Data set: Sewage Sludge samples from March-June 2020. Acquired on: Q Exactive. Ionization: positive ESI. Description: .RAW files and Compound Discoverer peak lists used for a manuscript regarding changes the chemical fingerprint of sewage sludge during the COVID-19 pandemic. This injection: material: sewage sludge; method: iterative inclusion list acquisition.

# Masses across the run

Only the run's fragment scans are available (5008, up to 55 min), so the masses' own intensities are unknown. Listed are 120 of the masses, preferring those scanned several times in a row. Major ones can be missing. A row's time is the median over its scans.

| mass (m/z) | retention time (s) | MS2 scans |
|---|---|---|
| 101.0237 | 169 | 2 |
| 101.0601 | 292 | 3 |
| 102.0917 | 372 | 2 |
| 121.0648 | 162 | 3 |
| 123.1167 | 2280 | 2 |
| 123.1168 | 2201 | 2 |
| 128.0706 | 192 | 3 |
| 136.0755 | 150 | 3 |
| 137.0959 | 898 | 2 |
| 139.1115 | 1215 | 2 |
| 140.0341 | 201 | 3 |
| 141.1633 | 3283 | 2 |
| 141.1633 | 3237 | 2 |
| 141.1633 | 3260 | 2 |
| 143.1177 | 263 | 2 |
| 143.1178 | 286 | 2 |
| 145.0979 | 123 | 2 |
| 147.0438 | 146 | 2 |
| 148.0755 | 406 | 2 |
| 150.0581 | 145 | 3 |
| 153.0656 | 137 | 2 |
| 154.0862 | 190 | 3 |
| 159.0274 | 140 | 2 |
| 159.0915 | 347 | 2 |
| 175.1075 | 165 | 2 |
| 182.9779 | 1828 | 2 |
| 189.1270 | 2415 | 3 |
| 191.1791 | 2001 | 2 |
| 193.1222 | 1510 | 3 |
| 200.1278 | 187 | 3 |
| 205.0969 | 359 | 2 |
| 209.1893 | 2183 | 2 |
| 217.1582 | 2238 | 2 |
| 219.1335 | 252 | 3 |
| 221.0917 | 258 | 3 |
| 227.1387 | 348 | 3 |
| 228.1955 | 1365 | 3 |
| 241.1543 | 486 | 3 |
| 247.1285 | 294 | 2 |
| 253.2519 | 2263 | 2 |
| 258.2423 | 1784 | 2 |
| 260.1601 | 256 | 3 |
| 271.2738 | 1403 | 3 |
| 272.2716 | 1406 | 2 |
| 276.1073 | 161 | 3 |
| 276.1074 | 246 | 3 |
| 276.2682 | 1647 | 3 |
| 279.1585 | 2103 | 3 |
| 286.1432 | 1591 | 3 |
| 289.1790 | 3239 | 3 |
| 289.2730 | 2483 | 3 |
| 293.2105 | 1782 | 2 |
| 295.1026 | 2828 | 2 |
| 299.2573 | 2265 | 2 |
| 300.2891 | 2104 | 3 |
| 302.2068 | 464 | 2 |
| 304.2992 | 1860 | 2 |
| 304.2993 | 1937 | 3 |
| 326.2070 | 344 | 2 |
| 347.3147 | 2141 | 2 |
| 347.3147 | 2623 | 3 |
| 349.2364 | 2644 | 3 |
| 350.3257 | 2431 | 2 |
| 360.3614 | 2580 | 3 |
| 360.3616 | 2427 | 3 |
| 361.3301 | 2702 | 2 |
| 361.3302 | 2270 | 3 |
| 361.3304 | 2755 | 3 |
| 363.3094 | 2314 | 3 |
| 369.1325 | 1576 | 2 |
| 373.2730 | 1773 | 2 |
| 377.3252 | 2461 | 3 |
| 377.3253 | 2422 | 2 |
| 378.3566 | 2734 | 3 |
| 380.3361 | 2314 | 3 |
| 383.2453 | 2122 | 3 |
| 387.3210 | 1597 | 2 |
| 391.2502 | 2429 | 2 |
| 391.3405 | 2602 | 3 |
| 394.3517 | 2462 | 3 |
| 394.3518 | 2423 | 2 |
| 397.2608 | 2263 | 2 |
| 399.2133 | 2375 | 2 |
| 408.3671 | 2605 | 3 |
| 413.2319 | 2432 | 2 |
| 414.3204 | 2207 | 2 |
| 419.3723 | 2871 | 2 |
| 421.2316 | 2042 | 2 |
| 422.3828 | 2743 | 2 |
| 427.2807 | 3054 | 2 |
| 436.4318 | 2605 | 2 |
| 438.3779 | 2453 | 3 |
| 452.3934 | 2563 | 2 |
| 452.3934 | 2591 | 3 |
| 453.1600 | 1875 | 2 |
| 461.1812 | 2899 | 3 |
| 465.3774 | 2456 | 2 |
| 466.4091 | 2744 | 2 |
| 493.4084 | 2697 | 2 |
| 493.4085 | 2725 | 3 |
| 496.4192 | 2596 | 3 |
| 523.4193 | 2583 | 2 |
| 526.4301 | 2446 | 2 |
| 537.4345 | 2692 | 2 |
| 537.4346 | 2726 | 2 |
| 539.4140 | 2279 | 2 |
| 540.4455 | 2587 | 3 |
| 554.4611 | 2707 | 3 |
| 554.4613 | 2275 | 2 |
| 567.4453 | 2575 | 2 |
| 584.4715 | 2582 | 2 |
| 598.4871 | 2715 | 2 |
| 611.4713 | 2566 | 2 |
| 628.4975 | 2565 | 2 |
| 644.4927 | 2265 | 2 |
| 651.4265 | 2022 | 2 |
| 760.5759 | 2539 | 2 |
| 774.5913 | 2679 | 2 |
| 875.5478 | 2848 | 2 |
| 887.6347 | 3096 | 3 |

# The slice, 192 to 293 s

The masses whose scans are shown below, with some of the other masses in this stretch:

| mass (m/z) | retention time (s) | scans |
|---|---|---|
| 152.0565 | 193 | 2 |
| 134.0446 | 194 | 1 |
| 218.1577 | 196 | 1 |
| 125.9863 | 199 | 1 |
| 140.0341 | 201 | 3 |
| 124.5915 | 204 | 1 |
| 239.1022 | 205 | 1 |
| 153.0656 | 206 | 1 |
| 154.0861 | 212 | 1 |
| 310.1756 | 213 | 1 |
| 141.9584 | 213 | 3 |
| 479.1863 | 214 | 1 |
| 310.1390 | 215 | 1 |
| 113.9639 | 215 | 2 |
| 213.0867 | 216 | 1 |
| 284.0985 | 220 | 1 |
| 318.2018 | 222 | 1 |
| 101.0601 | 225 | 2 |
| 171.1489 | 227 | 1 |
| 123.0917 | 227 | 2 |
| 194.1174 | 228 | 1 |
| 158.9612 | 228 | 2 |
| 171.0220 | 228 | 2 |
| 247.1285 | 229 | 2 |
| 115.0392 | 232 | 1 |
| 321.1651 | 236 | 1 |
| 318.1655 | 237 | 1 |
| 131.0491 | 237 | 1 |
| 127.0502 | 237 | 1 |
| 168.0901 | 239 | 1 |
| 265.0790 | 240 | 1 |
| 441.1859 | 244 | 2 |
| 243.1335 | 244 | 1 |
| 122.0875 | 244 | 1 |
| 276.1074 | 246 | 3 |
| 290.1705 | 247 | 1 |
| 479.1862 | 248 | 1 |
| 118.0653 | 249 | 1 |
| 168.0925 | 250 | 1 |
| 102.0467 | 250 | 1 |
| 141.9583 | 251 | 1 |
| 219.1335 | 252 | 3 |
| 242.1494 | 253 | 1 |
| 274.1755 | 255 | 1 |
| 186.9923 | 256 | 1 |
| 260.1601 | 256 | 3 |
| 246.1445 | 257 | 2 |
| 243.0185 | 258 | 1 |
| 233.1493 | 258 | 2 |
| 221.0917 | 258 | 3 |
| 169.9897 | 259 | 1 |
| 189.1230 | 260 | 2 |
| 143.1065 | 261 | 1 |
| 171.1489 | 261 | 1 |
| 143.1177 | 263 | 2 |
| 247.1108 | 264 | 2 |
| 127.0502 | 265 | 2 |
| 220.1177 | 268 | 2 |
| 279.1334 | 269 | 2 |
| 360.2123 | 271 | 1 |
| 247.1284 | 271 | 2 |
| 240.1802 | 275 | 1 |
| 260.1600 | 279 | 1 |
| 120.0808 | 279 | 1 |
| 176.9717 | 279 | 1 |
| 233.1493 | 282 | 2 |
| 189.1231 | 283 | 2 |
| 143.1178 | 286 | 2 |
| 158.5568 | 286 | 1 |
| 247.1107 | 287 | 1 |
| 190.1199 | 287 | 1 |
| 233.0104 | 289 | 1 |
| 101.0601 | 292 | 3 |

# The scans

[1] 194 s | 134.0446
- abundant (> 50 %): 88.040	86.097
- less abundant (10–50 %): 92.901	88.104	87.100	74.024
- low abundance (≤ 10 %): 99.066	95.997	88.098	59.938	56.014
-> Ion formula C4H8NO4+; adduct and structure open. Some main peaks are unassigned, so the spectrum may be mixed.

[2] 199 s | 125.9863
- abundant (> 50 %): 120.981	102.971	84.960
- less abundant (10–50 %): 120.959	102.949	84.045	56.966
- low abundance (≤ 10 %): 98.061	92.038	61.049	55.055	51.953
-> Reads as inorganic or metal-containing ion.

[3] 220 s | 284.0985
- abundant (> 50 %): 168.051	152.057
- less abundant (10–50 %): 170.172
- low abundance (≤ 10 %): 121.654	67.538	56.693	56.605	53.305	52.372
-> Likely formula C10H13N5O5 ([M+H]+, ion C10H14N5O5+).
Structure candidates for C10H13N5O5 [M+H]+, most likely first: 0.32 Guanosine, Nc1nc2c(ncn2C2OC(CO)C(O)C2O)c(=O)[nH]1; 0.08 Crotonoside, Nc1nc(O)nc2c1ncn2C1OC(CO)C(O)C1O; 0.06 Nc1c2ncn(C3OC(CO)C(O)C3O)c2nc[n+]1[O-]; 0.54 none of these
Fragment ions: 152.057 = C5H6N5O+ (loss of C5H8O4); 168.051 = C5H6N5O2+ (loss of C5H8O3)

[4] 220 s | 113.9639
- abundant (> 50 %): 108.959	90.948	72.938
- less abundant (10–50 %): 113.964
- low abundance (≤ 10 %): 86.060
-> Reads as iron adduct ion (FeC2H4NO+).

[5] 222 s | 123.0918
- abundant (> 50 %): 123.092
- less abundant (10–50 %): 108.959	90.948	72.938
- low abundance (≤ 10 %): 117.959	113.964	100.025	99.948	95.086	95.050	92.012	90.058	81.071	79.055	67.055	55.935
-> Ion formula probably C7H11N2+. This spectrum alone may not be enough to confirm it.

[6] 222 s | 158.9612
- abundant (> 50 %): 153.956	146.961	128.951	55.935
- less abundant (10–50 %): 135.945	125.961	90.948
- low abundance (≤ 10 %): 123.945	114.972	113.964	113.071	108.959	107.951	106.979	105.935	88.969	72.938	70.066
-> Reads as inorganic or metal-containing ion.

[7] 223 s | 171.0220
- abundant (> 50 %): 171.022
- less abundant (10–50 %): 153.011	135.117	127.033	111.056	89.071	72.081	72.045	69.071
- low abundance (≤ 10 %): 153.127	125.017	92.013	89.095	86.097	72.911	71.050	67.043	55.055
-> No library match. No confident formula. Precursor loses H2O to 153.011, CO2 to 127.033. Fragments with one fitting formula: 111.056 C5H7N2O+, 71.050 C4H7O+.

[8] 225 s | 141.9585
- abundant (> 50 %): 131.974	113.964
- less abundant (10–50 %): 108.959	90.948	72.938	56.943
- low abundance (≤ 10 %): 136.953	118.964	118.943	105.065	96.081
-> Reads as inorganic or metal-containing ion.

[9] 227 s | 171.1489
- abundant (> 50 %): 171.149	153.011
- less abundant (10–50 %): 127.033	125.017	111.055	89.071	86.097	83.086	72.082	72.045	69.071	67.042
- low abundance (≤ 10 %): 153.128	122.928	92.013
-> Ion formula C9H19N2O+; adduct and structure open.

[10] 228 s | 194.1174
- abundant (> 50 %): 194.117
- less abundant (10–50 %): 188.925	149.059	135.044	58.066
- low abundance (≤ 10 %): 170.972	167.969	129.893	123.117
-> [M]+ of C11H16NO2; best candidate, uncertain: (4-carboxyphenyl)methyl-trimethylazanium, C[N+](C)(C)Cc1ccc(C(=O)O)cc1.
Structure candidates for C11H16NO2 [M]+, most likely first: 0.63 (4-carboxyphenyl)methyl-trimethylazanium, C[N+](C)(C)Cc1ccc(C(=O)O)cc1; 0.03 (3-carboxyphenyl)methyl-trimethylazanium, C[N+](C)(C)Cc1cccc(C(=O)O)c1; 0.34 none of these
Fragment ions: 58.066 = C3H8N+ (loss of C8H8O2); 123.117 = C9H15+ (loss of C2HNO2); 135.044 = C8H7O2+ (loss of C3H9N); 149.059 = C9H9O2+ (loss of C2H7N); 194.117 = C11H16NO2+ precursor

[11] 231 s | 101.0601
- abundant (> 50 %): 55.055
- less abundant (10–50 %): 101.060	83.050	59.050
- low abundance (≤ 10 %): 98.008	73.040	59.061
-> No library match. No confident formula. Precursor loses H2O to 83.050, C2H2O to 59.050, CH2O2 to 55.055. Fragments with one fitting formula: 83.050 C5H7O+.

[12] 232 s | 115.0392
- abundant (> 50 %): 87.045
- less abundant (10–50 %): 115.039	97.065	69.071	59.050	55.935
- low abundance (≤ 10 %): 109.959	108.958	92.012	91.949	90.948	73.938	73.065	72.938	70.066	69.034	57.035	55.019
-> Ion formula C5H7O3+; adduct and structure open. Possibly formed in the source.
Fragment ions: 55.019 = C3H3O+ (loss of C2H4O2); 59.050 = C3H7O+ (loss of C2O2); 69.034 = C4H5O+ (loss of CH2O2); 87.045 = C4H7O2+ (loss of CO); 115.039 = C5H7O3+ precursor

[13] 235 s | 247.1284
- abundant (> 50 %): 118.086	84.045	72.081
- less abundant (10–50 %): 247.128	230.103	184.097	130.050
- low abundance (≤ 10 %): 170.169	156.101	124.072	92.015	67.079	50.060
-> Likely gamma-glutamylvaline, CC(C)C(NC(=O)CCC(N)C(=O)O)C(=O)O (C10H18N2O5, [M+H]+). Likely class: Carboxylic acids and derivatives.
Structure candidates for C10H18N2O5 [M+H]+, most likely first: 0.71 gamma-glutamylvaline, CC(C)C(NC(=O)CCC(N)C(=O)O)C(=O)O; 0.04 2-amino-5-[[(1S)-1-carboxybutyl]amino]-5-oxopentanoic acid, CCCC(NC(=O)CCC(N)C(=O)O)C(=O)O; 0.25 none of these
Fragment ions: 72.081 = C4H10N+ valine immonium; 84.045 = C4H6NO+ (loss of C6H13NO4); 118.086 = C5H12NO2+ (loss of C5H7NO3); 130.050 = C5H8NO3+ (loss of C5H11NO2); 184.097 = C9H14NO3+ (loss of CH5NO2); 230.103 = C10H16NO5+ (loss of NH3); 247.128 = C10H19N2O5+ precursor

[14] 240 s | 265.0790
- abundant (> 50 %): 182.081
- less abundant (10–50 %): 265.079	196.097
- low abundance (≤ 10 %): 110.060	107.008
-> Likely Thymidine, Cc1cn(C2CC(O)C(CO)O2)c(=O)[nH]c1=O (C10H14N2O5, [M+Na]+). Likely class: Pyrimidine nucleosides. Another ion of the same compound would help confirm this.
Fragment ions: 110.060 = C6H8NO+ (loss of C4H6NNaO4); 182.081 = C9H12NO3+ (loss of CH2NNaO2); 196.097 = C10H14NO3+ (loss of NNaO2); 265.079 = C10H14N2NaO5+ precursor

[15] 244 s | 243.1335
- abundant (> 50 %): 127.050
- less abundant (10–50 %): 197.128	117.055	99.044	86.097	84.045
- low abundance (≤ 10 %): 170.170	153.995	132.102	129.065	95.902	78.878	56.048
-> Likely formula C11H18N2O4 ([M+H]+, ion C11H19N2O4+).
Fragment ions: 84.045 = C4H6NO+ (loss of C7H13NO3); 86.097 = C5H12N+ (loss of C6H7NO4); 99.044 = C5H7O2+ (loss of C6H12N2O2); 117.055 = C5H9O3+ (loss of C6H10N2O); 127.050 = C5H7N2O2+ (loss of C6H12O2); 129.065 = C5H9N2O2+ (loss of C6H10O2); 132.102 = C6H14NO2+ (loss of C5H5NO2); 197.128 = C10H17N2O2+ (loss of CH2O2)

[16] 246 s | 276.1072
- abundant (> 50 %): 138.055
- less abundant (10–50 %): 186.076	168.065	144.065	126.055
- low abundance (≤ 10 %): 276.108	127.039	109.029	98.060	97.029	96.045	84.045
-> [M+H-H2O]+ of C11H19NO8; probably N-Acetylmuramic Acid, CC(=O)NC1C(O)OC(CO)C(O)C1OC(C)C(=O)O or a near isomer. Likely class: Organooxygen compounds.
Structure candidates, most likely first: 0.39 N-Acetylmuramic Acid, CC(=O)NC1C(O)OC(CO)C(O)C1OC(C)C(=O)O as [M+H-H2O]+; 0.13 CC(O)=NC1C2OCC(O2)C(O)C1OC(C)C(=O)O as [M+H]+; 0.48 none of these
Fragment ions: 84.045 = C4H6NO+ (loss of C7H12O6); 96.045 = C5H6NO+ (loss of C6H12O6); 98.060 = C5H8NO+ (loss of C6H10O6); 109.029 = C6H5O2+ (loss of C5H13NO5); 126.055 = C6H8NO2+ (loss of C5H10O5); 138.055 = C7H8NO2+ (loss of C4H10O5); 144.065 = C6H10NO3+ (loss of C5H8O4); 168.065 = C8H10NO3+ (loss of C3H8O4); 186.076 = C8H12NO4+ (loss of C3H6O3); 276.108 = C11H18NO7+ precursor

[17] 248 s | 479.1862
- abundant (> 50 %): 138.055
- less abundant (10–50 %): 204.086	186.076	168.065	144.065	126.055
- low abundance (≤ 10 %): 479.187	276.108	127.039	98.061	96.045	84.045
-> [M+H-H2O]+ of C19H32N2O13; probably (NAG)(NAM)-None, CC(=O)NC1C(OC2C(CO)OC(O)C(NC(C)=O)C2OC(C)C(=O)O)OC(CO)C(O)C1O or a near isomer. Likely class: Organooxygen compounds.
Structure candidates, most likely first: 0.48 (NAG)(NAM)-None, CC(=O)NC1C(OC2C(CO)OC(O)C(NC(C)=O)C2OC(C)C(=O)O)OC(CO)C(O)C1O as [M+H-H2O]+; 0.07 (NAG)(anNAM)-None, CC(=O)NC1C(OC2C3COC(O3)C(NC(C)=O)C2OC(C)C(=O)O)OC(CO)C(O)C1O as [M+H]+; 0.07 beta-MurNAc-(1->4)-GlcpNAc, CC(=O)NC1C(O)OC(CO)C(OC2OC(CO)C(O)C(OC(C)C(=O)O)C2NC(C)=O)C1O as [M+H-H2O]+; 0.03 CC(=O)NC1C(OC(=O)C(C)OC2C(O)C(CO)OC(O)C2NC(C)=O)OC(CO)C(O)C1O as [M+H-H2O]+; 0.35 none of these
Fragment ions: 84.045 = C4H6NO+; 96.045 = C5H6NO+; 98.061 = C5H8NO+; 126.055 = C6H8NO2+; 138.055 = C7H8NO2+; 144.065 = C6H10NO3+; 168.065 = C8H10NO3+; 186.076 = C8H12NO4+; 204.086 = C8H14NO5+; 479.187 = C19H31N2O12+ precursor

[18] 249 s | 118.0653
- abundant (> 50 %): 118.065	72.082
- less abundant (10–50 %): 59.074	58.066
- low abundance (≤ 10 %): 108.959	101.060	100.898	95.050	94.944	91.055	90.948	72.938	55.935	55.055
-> Ion formula C8H8N+; adduct and structure open.

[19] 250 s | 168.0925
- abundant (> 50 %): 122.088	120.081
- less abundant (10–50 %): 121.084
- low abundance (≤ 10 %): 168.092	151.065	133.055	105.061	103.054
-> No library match. No confident formula. Precursor loses CH2O2 to 122.088.

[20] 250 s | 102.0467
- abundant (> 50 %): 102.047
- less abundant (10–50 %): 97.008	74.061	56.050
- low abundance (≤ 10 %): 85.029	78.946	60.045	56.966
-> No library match. No confident formula.

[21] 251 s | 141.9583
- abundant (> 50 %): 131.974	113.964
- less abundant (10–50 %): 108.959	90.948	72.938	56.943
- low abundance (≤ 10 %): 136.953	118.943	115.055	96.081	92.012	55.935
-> Reads as inorganic or metal-containing ion.

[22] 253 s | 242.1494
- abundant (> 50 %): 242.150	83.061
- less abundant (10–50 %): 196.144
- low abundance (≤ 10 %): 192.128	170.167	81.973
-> Likely formula C11H19N3O3 ([M+H]+, ion C11H20N3O3+).
Structure candidates for C11H19N3O3 [M+H]+, most likely first: 0.22 leuhistin, CC(C)CC(N)C(O)(Cc1c[nH]cn1)C(=O)O; 0.78 none of these
Fragment ions: 83.061 = C4H7N2+ (loss of C7H13NO3); 170.167 = C9H20N3+ (loss of C2O3); 196.144 = C10H18N3O+ (loss of CH2O2); 242.150 = C11H20N3O3+ precursor

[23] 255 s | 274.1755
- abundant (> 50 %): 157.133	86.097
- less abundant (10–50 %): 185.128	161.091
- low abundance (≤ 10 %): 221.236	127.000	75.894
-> Likely formula C12H23N3O4 ([M+H]+, ion C12H24N3O4+). Likely class: Polypeptides.
Structure candidates for C12H23N3O4 [M+H]+, most likely first: 0.13 Ile-Ala-Ala, CCC(C)C(N)C(=O)NC(C)C(=O)NC(C)C(=O)O; 0.07 Leu-Ala-Ala, CC(C)CC(N)C(=O)NC(C)C(=O)NC(C)C(=O)O; 0.05 Ala-Ile-Ala, CCC(C)C(NC(=O)C(C)N)C(=O)NC(C)C(=O)O; 0.03 Ala-Leu-Ala, CC(C)CC(NC(=O)C(C)N)C(=O)NC(C)C(=O)O; 0.72 none of these
Fragment ions: 86.097 = C5H12N+ (loss of C7H12N2O4); 157.133 = C8H17N2O+ (loss of C4H7NO3); 185.128 = C9H17N2O2+ (loss of C3H7NO2)

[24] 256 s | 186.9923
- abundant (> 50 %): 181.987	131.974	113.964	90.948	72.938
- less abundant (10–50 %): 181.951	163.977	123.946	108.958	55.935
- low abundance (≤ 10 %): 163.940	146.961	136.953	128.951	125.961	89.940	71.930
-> Reads as inorganic or metal-containing ion.

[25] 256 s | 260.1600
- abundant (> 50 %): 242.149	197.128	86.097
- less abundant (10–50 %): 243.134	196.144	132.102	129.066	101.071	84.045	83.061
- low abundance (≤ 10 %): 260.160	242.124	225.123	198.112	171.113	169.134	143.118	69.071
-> Likely formula C11H21N3O4 ([M+H]+, ion C11H22N3O4+). Likely class: Carboxylic acids and derivatives.
Structure candidates for C11H21N3O4 [M+H]+, most likely first: 0.10 Gln-Ile, CCC(C)C(NC(=O)C(N)CCC(N)=O)C(=O)O; 0.06 Gln-Leu, CC(C)CC(NC(=O)C(N)CCC(N)=O)C(=O)O; 0.84 none of these
Fragment ions: 83.061 = C4H7N2+ (loss of C7H15NO4); 84.045 = C4H6NO+ (loss of C7H16N2O3); 86.097 = C5H12N+ (loss of C6H10N2O4); 101.071 = C4H9N2O+ (loss of C7H13NO3); 129.066 = C5H9N2O2+ (loss of C6H13NO2); 132.102 = C6H14NO2+ (loss of C5H8N2O2); 143.118 = C7H15N2O+ (loss of C4H7NO3); 196.144 = C10H18N3O+ (loss of CH2O2 + H2O); 197.128 = C10H17N2O2+ (loss of CH5NO2); 243.134 = C11H19N2O4+ (loss of NH3); 260.160 = C11H22N3O4+ precursor

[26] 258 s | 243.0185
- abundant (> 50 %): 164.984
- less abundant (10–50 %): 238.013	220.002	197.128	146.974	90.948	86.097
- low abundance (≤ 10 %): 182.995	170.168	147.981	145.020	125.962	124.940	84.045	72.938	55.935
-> Reads as iron adduct ion (FeC8H13NO4+).

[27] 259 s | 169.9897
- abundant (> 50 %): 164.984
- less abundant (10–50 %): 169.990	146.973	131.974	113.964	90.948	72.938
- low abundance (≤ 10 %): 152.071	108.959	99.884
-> Reads as inorganic or metal-containing ion.

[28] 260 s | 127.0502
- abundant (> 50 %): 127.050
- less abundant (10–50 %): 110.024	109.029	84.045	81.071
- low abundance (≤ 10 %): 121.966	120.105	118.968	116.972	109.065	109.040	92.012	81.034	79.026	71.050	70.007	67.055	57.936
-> Likely formula C5H6N2O2 ([M+H]+, ion C5H7N2O2+).

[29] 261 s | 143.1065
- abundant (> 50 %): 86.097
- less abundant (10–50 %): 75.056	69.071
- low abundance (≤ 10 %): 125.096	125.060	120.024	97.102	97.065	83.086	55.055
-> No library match. No confident formula. Fragments with one fitting formula: 97.102 C7H13+, 97.065 C6H9O+, 86.097 C5H12N+, 83.086 C6H11+, 75.056 C2H7N2O+.

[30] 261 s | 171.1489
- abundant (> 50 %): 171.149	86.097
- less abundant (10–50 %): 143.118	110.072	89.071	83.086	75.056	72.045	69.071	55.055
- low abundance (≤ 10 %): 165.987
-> Likely formula C9H18N2O ([M+H]+, ion C9H19N2O+).
Fragment ions: 55.055 = C4H7+ (loss of C5H12N2O); 69.071 = C5H9+ (loss of C4H10N2O); 72.045 = C3H6NO+ (loss of C6H13N); 75.056 = C2H7N2O+ (loss of C7H12); 83.086 = C6H11+ (loss of C3H8N2O); 86.097 = C5H12N+ (loss of C4H7NO); 89.071 = C3H9N2O+ (loss of C6H10); 143.118 = C7H15N2O+ (loss of C2H4); 171.149 = C9H19N2O+ precursor

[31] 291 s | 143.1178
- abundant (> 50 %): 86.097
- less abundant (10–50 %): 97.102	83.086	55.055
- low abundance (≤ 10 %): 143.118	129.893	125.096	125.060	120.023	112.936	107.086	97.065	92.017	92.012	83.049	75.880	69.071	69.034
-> Likely formula C7H14N2O ([M+H]+, ion C7H15N2O+).
Fragment ions: 55.055 = C4H7+ (loss of C3H8N2O); 83.086 = C6H11+ (loss of CH4N2O); 86.097 = C5H12N+ (loss of C2H3NO); 97.065 = C6H9O+ (loss of CH6N2); 143.118 = C7H15N2O+ precursor

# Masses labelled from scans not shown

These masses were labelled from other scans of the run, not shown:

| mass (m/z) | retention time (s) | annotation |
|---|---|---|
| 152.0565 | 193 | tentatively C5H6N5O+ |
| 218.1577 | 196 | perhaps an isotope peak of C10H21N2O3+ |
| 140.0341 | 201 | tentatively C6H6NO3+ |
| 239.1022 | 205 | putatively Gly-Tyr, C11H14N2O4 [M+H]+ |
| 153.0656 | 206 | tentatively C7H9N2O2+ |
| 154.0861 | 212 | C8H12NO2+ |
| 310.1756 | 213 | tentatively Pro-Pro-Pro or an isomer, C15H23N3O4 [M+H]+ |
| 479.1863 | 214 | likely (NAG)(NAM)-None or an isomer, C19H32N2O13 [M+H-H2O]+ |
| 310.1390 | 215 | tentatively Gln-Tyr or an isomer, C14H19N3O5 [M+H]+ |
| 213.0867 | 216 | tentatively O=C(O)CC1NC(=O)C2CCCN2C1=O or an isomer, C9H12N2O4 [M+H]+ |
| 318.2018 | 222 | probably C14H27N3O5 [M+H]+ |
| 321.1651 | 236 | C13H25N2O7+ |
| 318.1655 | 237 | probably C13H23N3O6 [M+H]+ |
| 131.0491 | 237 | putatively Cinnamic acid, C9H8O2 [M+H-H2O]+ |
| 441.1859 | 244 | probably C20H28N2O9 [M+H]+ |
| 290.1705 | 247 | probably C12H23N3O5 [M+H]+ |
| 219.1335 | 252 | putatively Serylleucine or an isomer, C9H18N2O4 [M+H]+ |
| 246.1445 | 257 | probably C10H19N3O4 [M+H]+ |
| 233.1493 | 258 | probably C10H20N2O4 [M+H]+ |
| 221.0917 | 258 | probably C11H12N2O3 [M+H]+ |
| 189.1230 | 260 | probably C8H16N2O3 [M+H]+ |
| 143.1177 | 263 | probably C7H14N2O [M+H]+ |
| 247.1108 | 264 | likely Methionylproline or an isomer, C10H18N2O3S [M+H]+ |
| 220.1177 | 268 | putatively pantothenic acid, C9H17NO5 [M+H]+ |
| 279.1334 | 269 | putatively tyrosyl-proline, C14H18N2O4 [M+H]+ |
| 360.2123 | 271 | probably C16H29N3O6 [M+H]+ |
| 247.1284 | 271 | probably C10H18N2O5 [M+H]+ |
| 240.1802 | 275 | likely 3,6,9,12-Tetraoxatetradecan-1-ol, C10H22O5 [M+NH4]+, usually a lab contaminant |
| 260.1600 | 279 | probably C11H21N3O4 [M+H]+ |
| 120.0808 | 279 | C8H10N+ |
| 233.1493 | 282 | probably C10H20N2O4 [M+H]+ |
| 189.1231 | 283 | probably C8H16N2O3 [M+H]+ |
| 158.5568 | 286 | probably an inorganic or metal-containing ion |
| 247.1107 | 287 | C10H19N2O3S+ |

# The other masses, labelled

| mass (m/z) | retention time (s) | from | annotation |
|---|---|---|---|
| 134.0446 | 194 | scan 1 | probably C4H8NO4+ (the spectrum may be mixed) |
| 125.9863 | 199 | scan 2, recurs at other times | probably an inorganic or metal-containing ion (perhaps background, or a peak's tail) |
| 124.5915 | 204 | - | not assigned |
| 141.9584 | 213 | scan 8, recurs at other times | probably an inorganic or metal-containing ion (perhaps background, or a peak's tail) |
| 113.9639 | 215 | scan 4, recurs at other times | probably an iron adduct ion (perhaps background, or a peak's tail) |
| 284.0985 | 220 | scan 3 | probably C10H13N5O5 [M+H]+ |
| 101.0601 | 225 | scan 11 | not assigned |
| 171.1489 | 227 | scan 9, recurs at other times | probably C9H19N2O+ (perhaps background, or a peak's tail) |
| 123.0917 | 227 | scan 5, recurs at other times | tentatively C7H11N2+ (perhaps background, or a peak's tail) |
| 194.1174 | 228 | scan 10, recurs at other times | tentatively (4-carboxyphenyl)methyl-trimethylazanium, C11H16NO2 [M]+, usually a lab contaminant (perhaps background, or a peak's tail) |
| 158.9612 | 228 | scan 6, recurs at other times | probably an inorganic or metal-containing ion (perhaps background, or a peak's tail) |
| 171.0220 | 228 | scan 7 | not assigned |
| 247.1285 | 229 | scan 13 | likely gamma-glutamylvaline, C10H18N2O5 [M+H]+ |
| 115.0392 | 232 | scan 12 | C5H7O3+ |
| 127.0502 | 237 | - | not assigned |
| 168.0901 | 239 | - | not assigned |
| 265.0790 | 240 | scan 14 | likely Thymidine, C10H14N2O5 [M+Na]+ |
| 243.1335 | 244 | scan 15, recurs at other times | probably C11H18N2O4 [M+H]+ (perhaps background, or a peak's tail) |
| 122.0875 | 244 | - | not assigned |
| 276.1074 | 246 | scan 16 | likely N-Acetylmuramic Acid or an isomer, C11H19NO8 [M+H-H2O]+ |
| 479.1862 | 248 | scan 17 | likely (NAG)(NAM)-None or an isomer, C19H32N2O13 [M+H-H2O]+ |
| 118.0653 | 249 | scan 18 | probably C8H8N+ |
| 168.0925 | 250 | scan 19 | not assigned |
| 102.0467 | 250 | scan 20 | not assigned |
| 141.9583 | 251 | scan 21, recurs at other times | probably an inorganic or metal-containing ion (perhaps background, or a peak's tail) |
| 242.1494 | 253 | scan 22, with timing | probably [M+H-H2O]+ of the molecule that gives 260.1601 (C11H21N3O4) |
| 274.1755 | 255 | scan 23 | probably C12H23N3O4 [M+H]+ |
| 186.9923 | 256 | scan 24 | probably an inorganic or metal-containing ion |
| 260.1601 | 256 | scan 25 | probably C11H21N3O4 [M+H]+ |
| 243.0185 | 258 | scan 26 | probably an iron adduct ion |
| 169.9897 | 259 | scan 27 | probably an inorganic or metal-containing ion |
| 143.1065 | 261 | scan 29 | not assigned |
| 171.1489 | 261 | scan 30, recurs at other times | probably C9H18N2O [M+H]+ (perhaps background, or a peak's tail) |
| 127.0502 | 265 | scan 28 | probably C5H6N2O2 [M+H]+ |
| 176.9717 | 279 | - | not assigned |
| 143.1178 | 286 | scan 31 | probably C7H14N2O [M+H]+ |
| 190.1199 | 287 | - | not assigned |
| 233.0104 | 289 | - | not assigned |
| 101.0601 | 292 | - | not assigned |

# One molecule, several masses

- At 256 s, 2 masses probably come from one molecule, C11H21N3O4: 260.1601 [M+H]+ and 242.1494 [M+H-H2O]+.